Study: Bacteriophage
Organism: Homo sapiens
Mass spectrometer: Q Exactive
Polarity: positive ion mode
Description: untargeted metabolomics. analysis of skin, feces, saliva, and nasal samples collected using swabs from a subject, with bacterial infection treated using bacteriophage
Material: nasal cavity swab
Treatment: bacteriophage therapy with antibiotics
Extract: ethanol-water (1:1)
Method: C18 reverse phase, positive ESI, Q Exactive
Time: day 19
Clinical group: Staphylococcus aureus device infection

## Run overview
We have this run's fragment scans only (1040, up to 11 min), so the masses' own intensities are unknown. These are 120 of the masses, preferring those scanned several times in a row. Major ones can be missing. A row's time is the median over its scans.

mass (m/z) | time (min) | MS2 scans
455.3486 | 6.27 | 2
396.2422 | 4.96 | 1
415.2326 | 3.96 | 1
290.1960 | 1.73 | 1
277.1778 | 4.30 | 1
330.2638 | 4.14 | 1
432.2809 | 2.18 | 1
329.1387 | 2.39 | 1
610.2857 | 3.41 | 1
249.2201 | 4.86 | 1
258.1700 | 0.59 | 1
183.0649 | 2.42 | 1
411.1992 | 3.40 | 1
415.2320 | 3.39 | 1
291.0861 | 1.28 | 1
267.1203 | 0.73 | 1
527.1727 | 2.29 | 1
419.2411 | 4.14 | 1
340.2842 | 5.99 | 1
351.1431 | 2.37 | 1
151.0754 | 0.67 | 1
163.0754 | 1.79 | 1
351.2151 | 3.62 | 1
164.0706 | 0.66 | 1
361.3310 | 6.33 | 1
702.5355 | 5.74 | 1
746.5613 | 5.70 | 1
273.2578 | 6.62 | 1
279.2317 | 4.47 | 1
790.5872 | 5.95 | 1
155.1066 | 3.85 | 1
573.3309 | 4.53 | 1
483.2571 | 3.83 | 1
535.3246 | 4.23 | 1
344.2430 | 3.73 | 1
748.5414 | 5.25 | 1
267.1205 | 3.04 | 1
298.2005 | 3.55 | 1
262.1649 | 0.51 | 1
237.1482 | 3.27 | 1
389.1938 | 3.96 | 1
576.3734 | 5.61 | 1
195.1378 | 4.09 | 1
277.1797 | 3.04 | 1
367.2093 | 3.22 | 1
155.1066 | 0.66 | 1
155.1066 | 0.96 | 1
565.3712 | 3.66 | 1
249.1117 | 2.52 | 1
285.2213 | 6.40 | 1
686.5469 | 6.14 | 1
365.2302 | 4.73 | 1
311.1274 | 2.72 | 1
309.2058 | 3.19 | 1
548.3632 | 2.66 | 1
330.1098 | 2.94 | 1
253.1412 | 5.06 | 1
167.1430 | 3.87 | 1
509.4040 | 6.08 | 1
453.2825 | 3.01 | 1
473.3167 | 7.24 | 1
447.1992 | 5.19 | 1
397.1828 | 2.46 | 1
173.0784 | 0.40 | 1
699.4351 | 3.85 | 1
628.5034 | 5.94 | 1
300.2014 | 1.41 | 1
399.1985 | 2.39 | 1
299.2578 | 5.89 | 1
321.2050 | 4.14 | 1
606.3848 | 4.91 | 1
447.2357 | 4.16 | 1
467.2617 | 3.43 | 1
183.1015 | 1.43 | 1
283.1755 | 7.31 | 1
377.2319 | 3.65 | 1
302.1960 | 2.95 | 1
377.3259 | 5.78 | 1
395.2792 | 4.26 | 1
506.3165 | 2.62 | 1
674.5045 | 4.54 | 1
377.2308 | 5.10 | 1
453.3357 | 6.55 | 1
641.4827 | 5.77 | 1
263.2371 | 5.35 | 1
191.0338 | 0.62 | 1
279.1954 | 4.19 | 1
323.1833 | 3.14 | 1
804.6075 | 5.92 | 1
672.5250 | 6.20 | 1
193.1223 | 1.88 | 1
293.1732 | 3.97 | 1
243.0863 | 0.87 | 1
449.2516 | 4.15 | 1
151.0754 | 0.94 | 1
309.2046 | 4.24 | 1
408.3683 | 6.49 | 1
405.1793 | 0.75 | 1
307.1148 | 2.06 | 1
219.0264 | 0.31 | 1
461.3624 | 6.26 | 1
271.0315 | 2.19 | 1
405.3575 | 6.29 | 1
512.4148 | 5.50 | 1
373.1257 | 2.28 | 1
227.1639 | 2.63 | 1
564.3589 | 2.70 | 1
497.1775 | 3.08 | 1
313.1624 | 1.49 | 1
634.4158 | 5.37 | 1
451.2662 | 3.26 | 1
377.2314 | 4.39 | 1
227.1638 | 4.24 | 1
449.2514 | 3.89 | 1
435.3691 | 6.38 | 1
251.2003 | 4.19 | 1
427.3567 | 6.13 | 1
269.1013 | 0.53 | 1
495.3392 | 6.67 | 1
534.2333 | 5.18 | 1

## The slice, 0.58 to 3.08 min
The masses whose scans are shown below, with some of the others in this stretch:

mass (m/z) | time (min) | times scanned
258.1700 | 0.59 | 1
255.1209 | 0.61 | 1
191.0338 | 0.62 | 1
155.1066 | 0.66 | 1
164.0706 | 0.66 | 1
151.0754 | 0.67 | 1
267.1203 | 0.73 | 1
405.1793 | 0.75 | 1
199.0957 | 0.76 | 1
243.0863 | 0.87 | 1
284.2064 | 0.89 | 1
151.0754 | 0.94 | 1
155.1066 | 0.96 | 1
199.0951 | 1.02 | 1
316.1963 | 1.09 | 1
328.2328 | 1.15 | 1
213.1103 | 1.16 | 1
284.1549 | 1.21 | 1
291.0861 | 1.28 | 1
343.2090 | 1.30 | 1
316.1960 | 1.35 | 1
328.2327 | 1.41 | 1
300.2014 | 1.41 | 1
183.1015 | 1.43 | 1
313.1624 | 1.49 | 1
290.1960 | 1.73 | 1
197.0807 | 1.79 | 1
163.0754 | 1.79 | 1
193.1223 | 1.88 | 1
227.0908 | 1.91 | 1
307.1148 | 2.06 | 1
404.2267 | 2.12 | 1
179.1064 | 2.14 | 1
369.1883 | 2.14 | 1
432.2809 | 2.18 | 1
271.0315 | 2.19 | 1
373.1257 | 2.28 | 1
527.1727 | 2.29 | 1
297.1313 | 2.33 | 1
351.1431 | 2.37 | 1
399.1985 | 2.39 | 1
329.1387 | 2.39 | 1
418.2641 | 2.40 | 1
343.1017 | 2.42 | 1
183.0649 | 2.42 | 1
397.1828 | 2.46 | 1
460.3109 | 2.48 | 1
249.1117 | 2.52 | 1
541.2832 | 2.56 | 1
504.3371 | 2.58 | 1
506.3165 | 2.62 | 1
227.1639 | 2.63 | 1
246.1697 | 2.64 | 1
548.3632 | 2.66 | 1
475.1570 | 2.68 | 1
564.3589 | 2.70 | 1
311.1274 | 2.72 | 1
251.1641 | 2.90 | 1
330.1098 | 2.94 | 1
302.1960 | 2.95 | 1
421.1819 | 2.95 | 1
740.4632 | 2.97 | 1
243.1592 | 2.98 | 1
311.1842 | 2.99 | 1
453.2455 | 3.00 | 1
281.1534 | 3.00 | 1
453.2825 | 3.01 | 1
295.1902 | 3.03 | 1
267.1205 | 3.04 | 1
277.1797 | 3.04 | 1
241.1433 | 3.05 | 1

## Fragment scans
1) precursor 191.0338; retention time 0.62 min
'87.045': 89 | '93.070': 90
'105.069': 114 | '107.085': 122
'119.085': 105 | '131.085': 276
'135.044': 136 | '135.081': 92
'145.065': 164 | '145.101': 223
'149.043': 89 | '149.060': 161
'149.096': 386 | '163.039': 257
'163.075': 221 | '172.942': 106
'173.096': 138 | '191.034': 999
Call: The ion is C10H7O4+.

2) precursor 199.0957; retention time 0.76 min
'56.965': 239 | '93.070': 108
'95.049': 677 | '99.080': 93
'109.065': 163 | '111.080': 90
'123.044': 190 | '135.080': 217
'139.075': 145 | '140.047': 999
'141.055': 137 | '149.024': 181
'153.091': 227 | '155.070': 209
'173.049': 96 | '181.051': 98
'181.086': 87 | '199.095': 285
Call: Tentative composition C10H15O4+. A better scan would help confirm this.
Assigned peaks:
m/z 93.070 C7H9+
m/z 95.049 C6H7O+
m/z 99.080 C6H11O+
m/z 109.065 C7H9O+
m/z 111.080 C7H11O+
m/z 123.044 C7H7O2+
m/z 135.080 C9H11O+
m/z 139.075 C8H11O2+
m/z 140.047 C7H8O3+•
m/z 141.055 C7H9O3+
m/z 153.091 C9H13O2+
m/z 155.070 C8H11O3+
m/z 181.086 C10H13O3+
m/z 199.095 precursor

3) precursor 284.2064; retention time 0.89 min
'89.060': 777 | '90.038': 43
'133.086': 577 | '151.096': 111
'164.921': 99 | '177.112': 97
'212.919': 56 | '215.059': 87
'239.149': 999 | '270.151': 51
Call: [M+NH4]+ of C12H26O6; best candidate, uncertain: 3,6,9,12,15-Pentaoxaheptadecan-1-ol, CCOCCOCCOCCOCCOCCO. Likely class: Organooxygen compounds.
Assigned peaks:
m/z 89.060 C4H9O2+
m/z 133.086 C6H13O3+
m/z 151.096 C6H15O4+
m/z 239.149 C10H23O6+
Possible structures for C12H26O6 [M+NH4]+ (probability):
3,6,9,12,15-Pentaoxaheptadecan-1-ol, CCOCCOCCOCCOCCOCCO (0.54)
something else (0.46)

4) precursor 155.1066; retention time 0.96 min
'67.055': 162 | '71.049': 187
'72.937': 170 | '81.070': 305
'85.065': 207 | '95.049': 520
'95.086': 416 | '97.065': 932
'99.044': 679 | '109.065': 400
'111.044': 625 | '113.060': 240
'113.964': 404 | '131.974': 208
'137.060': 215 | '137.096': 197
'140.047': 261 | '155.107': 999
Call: Ion C9H15O2+, likely [M+H]+ of C9H14O2; structure open.
Assigned peaks:
m/z 67.055 C5H7+
m/z 71.049 C4H7O+
m/z 81.070 C6H9+
m/z 85.065 C5H9O+
m/z 95.049 C6H7O+
m/z 95.086 C7H11+
m/z 97.065 C6H9O+
m/z 99.044 C5H7O2+
m/z 109.065 C7H9O+
m/z 111.044 C6H7O2+
m/z 113.060 C6H9O2+
m/z 137.096 C9H13O+
m/z 155.107 precursor

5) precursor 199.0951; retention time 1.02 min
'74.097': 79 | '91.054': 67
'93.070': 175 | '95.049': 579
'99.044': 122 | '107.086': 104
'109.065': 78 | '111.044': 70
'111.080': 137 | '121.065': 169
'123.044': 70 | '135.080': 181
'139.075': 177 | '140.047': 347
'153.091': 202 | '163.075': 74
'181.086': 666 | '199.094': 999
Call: Precursor loses H2O to 181.086, CH2O2 to 153.091, C2H4O2 to 139.075, CH2O2 + H2O to 135.080. By mass alone: 135.080 C9H11O+, 123.044 C7H7O2+, 121.065 C8H9O+, 111.080 C7H11O+, 111.044 C6H7O2+, 109.065 C7H9O+, 107.086 C8H11+, 99.044 C5H7O2+, 95.049 C6H7O+, 93.070 C7H9+, 91.054 C7H7+.

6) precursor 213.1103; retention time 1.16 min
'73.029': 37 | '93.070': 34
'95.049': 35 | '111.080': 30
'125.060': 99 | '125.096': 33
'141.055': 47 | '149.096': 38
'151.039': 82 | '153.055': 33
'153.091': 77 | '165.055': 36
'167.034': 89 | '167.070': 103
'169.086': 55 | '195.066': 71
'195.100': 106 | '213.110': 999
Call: Tentative composition C9H18NaO4+. The call may need more than this one scan.

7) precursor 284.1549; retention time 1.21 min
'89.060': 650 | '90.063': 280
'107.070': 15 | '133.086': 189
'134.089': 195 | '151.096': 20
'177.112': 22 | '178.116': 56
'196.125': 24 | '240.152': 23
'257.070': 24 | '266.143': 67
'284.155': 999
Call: Unknown.

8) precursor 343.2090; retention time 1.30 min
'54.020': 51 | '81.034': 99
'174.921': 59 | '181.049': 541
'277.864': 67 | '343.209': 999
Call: Tentative composition C16H32NaO6+.

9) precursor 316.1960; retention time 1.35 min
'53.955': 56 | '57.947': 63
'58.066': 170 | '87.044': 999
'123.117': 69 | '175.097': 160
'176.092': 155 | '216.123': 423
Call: Tentative composition C12H30NO8+. Another ion of the same compound would help confirm this.
Assigned peaks:
m/z 58.066 C3H8N+
m/z 87.044 C4H7O2+
m/z 123.117 C9H15+
m/z 216.123 C10H18NO4+

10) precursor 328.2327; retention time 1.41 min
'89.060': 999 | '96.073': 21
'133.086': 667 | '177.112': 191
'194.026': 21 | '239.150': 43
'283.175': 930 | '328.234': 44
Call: [M+NH4]+ of C14H30O7; best candidate, uncertain: CCOCCOCCOCCOCCOCCOCCO. Likely class: Organooxygen compounds.
Assigned peaks:
m/z 89.060 C4H9O2+
m/z 133.086 C6H13O3+
m/z 177.112 C8H17O4+
m/z 239.150 C10H23O6+
m/z 283.175 C12H27O7+
m/z 328.234 precursor
Possible structures for C14H30O7 [M+NH4]+ (probability):
CCOCCOCCOCCOCCOCCOCCO (0.63)
something else (0.37)

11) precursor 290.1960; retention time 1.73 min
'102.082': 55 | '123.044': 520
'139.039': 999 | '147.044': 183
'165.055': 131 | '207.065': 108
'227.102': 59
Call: Not annotated.

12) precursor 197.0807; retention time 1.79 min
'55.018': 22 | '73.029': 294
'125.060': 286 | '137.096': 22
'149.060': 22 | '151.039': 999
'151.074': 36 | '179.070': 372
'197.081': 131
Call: [M+H]+ of C10H12O4; best candidate, uncertain: beta-Hydroxypropiovanillone, COc1cc(C(=O)CCO)ccc1O. Likely class: Organooxygen compounds.
Assigned peaks:
m/z 73.029 C3H5O2+
m/z 125.060 C7H9O2+
m/z 151.039 C8H7O3+
m/z 179.070 C10H11O3+
m/z 197.081 precursor
Possible structures for C10H12O4 [M+H]+ (probability):
beta-Hydroxypropiovanillone, COc1cc(C(=O)CCO)ccc1O (0.58)
3-hydroxy-1-(3-hydroxy-4-methoxyphenyl)propan-1-one, COc1ccc(C(=O)CCO)cc1O (0.03)
something else (0.39)

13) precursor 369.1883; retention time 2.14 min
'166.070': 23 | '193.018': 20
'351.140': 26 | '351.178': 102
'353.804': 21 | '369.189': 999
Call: Tentative composition C17H30NaO7+.
Assigned peaks:
m/z 351.178 C17H28NaO6+
m/z 369.189 precursor
Possible structures for C17H30O7 [M+Na]+ (probability):
3-Hydroxytetradecane-1,3,4-tricarboxylate, CCCCCCCCCCC(C(=O)O)C(O)(CCC(=O)O)C(=O)O (0.14)
something else (0.86)

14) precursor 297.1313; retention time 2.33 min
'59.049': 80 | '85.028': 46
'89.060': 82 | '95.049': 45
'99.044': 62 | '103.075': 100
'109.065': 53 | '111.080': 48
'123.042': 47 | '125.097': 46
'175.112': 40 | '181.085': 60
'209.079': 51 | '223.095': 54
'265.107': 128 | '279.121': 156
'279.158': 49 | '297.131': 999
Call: Tentative composition C13H22NaO6+. A better scan would help confirm this.
Assigned peaks:
m/z 59.049 C3H7O+
m/z 85.028 C4H5O2+
m/z 89.060 C4H9O2+
m/z 95.049 C6H7O+
m/z 99.044 C5H7O2+
m/z 103.075 C5H11O2+
m/z 109.065 C7H9O+
m/z 111.080 C7H11O+
m/z 123.042 C5H8NaO2+
m/z 125.097 C8H13O+
m/z 175.112 C12H15O+
m/z 223.095 C10H16NaO4+
m/z 279.121 C13H20NaO5+
m/z 297.131 precursor

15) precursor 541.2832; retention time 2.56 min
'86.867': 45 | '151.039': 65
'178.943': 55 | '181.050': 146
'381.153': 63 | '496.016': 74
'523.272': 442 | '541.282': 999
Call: Ion C22H46NaO13+, likely [M+Na]+ of C22H46O13; structure open. Another ion of the same compound would help confirm this.
Assigned peaks:
m/z 151.039 C8H7O3+
m/z 181.050 C9H9O4+
m/z 523.272 C22H44NaO12+
m/z 541.282 precursor

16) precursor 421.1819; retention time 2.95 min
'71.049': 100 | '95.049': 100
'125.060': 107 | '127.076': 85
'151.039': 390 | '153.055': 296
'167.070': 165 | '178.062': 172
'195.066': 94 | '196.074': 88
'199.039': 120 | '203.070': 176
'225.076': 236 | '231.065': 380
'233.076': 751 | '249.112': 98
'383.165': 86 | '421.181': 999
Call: By mass alone: 167.070 C9H11O3+, 127.076 C7H11O2+, 125.060 C7H9O2+, 95.049 C6H7O+, 71.049 C4H7O+.

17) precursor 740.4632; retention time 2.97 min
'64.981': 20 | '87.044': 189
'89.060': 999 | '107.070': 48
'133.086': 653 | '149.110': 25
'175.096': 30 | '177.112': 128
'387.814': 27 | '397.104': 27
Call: [M+NH4]+ of C32H66O17, probably HO-PEG16-OH, OCCOCCOCCOCCOCCOCCOCCOCCOCCOCCOCCOCCOCCOCCOCCOCCO.
Assigned peaks:
m/z 87.044 C4H7O2+
m/z 89.060 C4H9O2+ (*CCOCCO)
m/z 107.070 C4H11O3+ (*OCCOCCO)
m/z 133.086 C6H13O3+ (*CCOCCOCCO)
m/z 177.112 C8H17O4+ (*CCOCCOCCOCCO)
Possible structures for C32H66O17 [M+NH4]+ (probability):
HO-PEG16-OH, OCCOCCOCCOCCOCCOCCOCCOCCOCCOCCOCCOCCOCCOCCOCCOCCO (0.84)
something else (0.16)

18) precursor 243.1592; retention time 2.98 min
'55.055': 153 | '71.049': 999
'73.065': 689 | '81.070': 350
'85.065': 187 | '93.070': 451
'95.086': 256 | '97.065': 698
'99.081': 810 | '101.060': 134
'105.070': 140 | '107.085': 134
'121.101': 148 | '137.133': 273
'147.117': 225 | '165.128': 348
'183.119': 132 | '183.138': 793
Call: Ion C13H23O4+, likely [M+H]+ of C13H22O4; structure open.
Assigned peaks:
m/z 55.055 C4H7+
m/z 71.049 C4H7O+
m/z 73.065 C4H9O+
m/z 81.070 C6H9+
m/z 85.065 C5H9O+
m/z 93.070 C7H9+
m/z 95.086 C7H11+
m/z 97.065 C6H9O+
m/z 99.081 C6H11O+
m/z 101.060 C5H9O2+
m/z 105.070 C8H9+
m/z 107.085 C8H11+
m/z 121.101 C9H13+
m/z 137.133 C10H17+
m/z 147.117 C11H15+
m/z 165.128 C11H17O+
m/z 183.138 C11H19O2+

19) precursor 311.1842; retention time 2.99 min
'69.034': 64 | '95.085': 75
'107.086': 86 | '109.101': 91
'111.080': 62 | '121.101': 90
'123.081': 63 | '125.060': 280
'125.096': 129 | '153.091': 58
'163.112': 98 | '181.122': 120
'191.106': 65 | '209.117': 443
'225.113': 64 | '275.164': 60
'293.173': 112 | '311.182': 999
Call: Precursor loses H2O to 293.173, 2 H2O to 275.164. Tentative formulas, best first: C17H27O5+ 0.83. Assuming C17H27O5+: fragment formulas: 275.164 C17H23O3+, 225.113 C12H17O4+, 209.117 C12H17O3+, 191.106 C12H15O2+, 181.122 C11H17O2+, 163.112 C11H15O+, 153.091 C9H13O2+, 125.096 C8H13O+, 125.060 C7H9O2+, 123.081 C8H11O+, 121.101 C9H13+, 111.080 C7H11O+, 109.101 C8H13+, 107.086 C8H11+, 95.085 C7H11+, 69.034 C4H5O+. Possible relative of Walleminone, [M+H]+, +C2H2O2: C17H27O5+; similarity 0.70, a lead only.

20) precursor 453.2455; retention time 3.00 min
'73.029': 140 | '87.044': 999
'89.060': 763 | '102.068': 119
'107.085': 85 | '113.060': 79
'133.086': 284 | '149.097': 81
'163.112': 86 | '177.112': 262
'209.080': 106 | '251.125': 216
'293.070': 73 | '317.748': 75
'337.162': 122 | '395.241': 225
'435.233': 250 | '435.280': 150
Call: Tentative formulas, best first: C22H38NaO8+ 0.58. Top candidate: [M+Na]+ of C22H38O8. Assuming C22H38NaO8+: fragment formulas: 395.241 C20H36NaO6+, 337.162 C16H26NaO6+, 251.125 C12H20NaO4+, 177.112 C8H17O4+, 163.112 C11H15O+, 133.086 C6H13O3+, 113.060 C6H9O2+, 107.085 C8H11+, 89.060 C4H9O2+, 87.044 C4H7O2+, 73.029 C3H5O2+.

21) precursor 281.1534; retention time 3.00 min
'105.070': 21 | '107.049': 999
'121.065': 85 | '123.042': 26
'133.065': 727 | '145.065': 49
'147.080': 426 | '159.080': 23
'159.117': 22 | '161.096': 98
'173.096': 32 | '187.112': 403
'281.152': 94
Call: The ion is C19H21O2+.
Assigned peaks:
m/z 107.049 C7H7O+
m/z 121.065 C8H9O+
m/z 133.065 C9H9O+
m/z 145.065 C10H9O+
m/z 147.080 C10H11O+
m/z 161.096 C11H13O+
m/z 187.112 C13H15O+
m/z 281.152 precursor

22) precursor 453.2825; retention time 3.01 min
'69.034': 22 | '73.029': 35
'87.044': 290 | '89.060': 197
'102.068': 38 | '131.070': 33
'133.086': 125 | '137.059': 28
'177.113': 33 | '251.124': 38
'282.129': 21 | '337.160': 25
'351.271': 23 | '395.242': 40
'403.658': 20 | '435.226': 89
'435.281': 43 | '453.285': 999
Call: Tentative composition C23H42NaO7+. The call may need more than this one scan.
Assigned peaks:
m/z 69.034 C4H5O+
m/z 73.029 C3H5O2+
m/z 87.044 C4H7O2+
m/z 89.060 C4H9O2+
m/z 131.070 C6H11O3+
m/z 133.086 C6H13O3+
m/z 137.059 C8H9O2+
m/z 177.113 C8H17O4+
m/z 453.285 precursor

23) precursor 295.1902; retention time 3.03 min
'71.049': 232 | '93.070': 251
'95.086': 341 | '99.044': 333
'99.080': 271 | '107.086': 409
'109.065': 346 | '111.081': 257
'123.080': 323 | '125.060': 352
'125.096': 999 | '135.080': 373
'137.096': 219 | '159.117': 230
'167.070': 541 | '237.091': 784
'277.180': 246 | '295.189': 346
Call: Ion C17H27O4+, likely [M+H]+ of C17H26O4; structure open.
Assigned peaks:
m/z 71.049 C4H7O+
m/z 93.070 C7H9+
m/z 95.086 C7H11+
m/z 99.044 C5H7O2+
m/z 99.080 C6H11O+
m/z 107.086 C8H11+
m/z 109.065 C7H9O+
m/z 111.081 C7H11O+
m/z 123.080 C8H11O+
m/z 125.060 C7H9O2+
m/z 125.096 C8H13O+
m/z 135.080 C9H11O+
m/z 137.096 C9H13O+
m/z 159.117 C12H15+
m/z 167.070 C9H11O3+
m/z 277.180 C17H25O3+
m/z 295.189 precursor

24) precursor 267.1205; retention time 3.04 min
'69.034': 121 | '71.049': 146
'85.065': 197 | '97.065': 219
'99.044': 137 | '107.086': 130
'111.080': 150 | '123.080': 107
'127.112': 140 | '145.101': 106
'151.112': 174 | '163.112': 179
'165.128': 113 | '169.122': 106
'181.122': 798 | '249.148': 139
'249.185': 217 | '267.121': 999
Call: Ion C12H20NaO5+, likely [M+Na]+ of C12H20O5; structure open. A better scan would help confirm this.
Assigned peaks:
m/z 69.034 C4H5O+
m/z 71.049 C4H7O+
m/z 85.065 C5H9O+
m/z 97.065 C6H9O+
m/z 99.044 C5H7O2+
m/z 107.086 C8H11+
m/z 111.080 C7H11O+
m/z 123.080 C8H11O+
m/z 127.112 C8H15O+
m/z 145.101 C11H13+
m/z 151.112 C10H15O+
m/z 163.112 C11H15O+
m/z 165.128 C11H17O+
m/z 169.122 C10H17O2+
m/z 181.122 C11H17O2+
m/z 267.121 precursor

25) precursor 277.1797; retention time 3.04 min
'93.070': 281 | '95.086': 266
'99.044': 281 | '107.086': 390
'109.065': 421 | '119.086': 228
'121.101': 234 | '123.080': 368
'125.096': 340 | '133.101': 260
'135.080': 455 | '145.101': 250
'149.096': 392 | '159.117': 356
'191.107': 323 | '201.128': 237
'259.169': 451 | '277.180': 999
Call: Comes out with scan 23, and the two masses fit one molecule, C17H26O4, as [M+H]+ there and [M+H-H2O]+ here. So this ion is probably C17H25O3+.
Assigned peaks:
m/z 93.070 C7H9+
m/z 95.086 C7H11+
m/z 99.044 C5H7O2+
m/z 107.086 C8H11+
m/z 109.065 C7H9O+
m/z 119.086 C9H11+
m/z 121.101 C9H13+
m/z 123.080 C8H11O+
m/z 125.096 C8H13O+
m/z 133.101 C10H13+
m/z 135.080 C9H11O+
m/z 145.101 C11H13+
m/z 149.096 C10H13O+
m/z 159.117 C12H15+
m/z 191.107 C12H15O2+
m/z 201.128 C14H17O+
m/z 259.169 C17H23O2+
m/z 277.180 precursor

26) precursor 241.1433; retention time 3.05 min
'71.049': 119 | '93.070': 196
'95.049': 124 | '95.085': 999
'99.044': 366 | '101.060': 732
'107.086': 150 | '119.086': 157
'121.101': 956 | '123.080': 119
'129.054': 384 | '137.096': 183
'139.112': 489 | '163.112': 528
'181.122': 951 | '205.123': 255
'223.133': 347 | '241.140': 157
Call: The ion is C13H21O4+.
Assigned peaks:
m/z 71.049 C4H7O+
m/z 93.070 C7H9+
m/z 95.049 C6H7O+
m/z 95.085 C7H11+
m/z 99.044 C5H7O2+
m/z 101.060 C5H9O2+
m/z 107.086 C8H11+
m/z 119.086 C9H11+
m/z 121.101 C9H13+
m/z 123.080 C8H11O+
m/z 129.054 C6H9O3+
m/z 137.096 C9H13O+
m/z 139.112 C9H15O+
m/z 163.112 C11H15O+
m/z 181.122 C11H17O2+
m/z 205.123 C13H17O2+
m/z 223.133 C13H19O3+

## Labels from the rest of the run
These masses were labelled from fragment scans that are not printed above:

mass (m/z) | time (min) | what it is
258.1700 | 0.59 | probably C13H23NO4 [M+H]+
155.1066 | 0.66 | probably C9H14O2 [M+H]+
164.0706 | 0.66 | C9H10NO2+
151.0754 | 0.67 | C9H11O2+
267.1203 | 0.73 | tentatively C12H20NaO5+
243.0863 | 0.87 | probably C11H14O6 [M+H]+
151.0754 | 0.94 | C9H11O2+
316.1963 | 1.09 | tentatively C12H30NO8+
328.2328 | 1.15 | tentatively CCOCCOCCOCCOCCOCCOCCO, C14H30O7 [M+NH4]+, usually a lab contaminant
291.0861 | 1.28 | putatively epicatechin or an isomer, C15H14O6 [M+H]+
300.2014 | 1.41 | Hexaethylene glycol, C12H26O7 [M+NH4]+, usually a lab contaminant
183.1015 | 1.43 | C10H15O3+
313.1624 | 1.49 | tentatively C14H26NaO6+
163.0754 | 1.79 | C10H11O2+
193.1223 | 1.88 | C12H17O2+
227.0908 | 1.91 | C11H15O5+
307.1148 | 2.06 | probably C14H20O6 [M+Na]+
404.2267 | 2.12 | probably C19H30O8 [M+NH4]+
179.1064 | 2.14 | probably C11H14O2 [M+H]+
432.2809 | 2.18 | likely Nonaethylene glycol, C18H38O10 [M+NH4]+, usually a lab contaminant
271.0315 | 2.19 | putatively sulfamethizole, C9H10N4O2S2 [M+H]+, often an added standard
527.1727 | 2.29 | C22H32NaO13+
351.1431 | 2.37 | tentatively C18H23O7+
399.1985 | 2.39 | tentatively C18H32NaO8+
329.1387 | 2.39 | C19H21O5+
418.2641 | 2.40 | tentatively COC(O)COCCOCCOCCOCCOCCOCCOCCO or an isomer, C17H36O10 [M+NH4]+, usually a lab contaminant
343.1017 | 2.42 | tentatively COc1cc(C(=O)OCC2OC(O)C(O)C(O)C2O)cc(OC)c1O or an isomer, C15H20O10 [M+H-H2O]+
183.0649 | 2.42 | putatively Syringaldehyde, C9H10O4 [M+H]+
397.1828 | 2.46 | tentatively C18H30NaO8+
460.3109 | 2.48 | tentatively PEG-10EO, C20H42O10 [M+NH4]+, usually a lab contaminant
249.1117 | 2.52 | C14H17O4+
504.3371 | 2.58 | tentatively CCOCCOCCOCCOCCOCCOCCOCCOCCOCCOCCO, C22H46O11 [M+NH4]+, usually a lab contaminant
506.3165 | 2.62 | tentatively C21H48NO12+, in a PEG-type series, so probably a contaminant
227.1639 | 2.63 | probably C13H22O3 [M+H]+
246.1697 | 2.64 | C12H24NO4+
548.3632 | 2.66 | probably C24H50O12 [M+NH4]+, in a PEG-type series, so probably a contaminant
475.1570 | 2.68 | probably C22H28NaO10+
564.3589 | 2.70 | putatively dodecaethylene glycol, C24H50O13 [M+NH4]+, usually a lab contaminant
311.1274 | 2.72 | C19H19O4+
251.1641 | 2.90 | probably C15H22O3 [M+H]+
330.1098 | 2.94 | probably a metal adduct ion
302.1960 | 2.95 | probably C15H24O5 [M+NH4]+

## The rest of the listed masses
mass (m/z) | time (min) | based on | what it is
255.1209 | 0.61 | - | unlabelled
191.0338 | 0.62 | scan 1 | probably C10H7O4+
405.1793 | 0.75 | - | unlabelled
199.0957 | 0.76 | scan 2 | tentatively C10H15O4+
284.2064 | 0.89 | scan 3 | tentatively 3,6,9,12,15-Pentaoxaheptadecan-1-ol, C12H26O6 [M+NH4]+, usually a lab contaminant
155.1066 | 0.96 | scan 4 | probably C9H14O2 [M+H]+
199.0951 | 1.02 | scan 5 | unlabelled
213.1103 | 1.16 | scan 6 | tentatively C9H18NaO4+
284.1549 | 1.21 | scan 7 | unlabelled
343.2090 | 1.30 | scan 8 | tentatively C16H32NaO6+
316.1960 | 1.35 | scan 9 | tentatively C12H30NO8+
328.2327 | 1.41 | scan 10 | tentatively CCOCCOCCOCCOCCOCCOCCO, C14H30O7 [M+NH4]+, usually a lab contaminant
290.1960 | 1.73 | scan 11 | unlabelled
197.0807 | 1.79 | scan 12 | tentatively beta-Hydroxypropiovanillone, C10H12O4 [M+H]+
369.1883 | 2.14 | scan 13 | tentatively C17H30NaO7+
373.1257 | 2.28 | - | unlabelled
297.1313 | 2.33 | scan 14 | tentatively C13H22NaO6+
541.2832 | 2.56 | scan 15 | probably C22H46O13 [M+Na]+
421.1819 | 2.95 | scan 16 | unlabelled
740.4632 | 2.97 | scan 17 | likely HO-PEG16-OH, C32H66O17 [M+NH4]+, usually a lab contaminant
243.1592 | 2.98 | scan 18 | probably C13H22O4 [M+H]+
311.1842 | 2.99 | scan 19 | unlabelled
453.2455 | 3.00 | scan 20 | unlabelled
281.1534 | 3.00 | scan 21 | C19H21O2+
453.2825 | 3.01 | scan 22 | tentatively C23H42NaO7+
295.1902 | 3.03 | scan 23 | probably C17H26O4 [M+H]+
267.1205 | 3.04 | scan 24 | probably C12H20O5 [M+Na]+
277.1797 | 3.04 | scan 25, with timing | probably [M+H-H2O]+ of the molecule that gives 295.1902 (C17H26O4)
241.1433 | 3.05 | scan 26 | C13H21O4+

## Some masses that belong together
- At 3.03 min, 2 masses probably come from one molecule, C17H26O4: 295.1902 [M+H]+ and 277.1797 [M+H-H2O]+.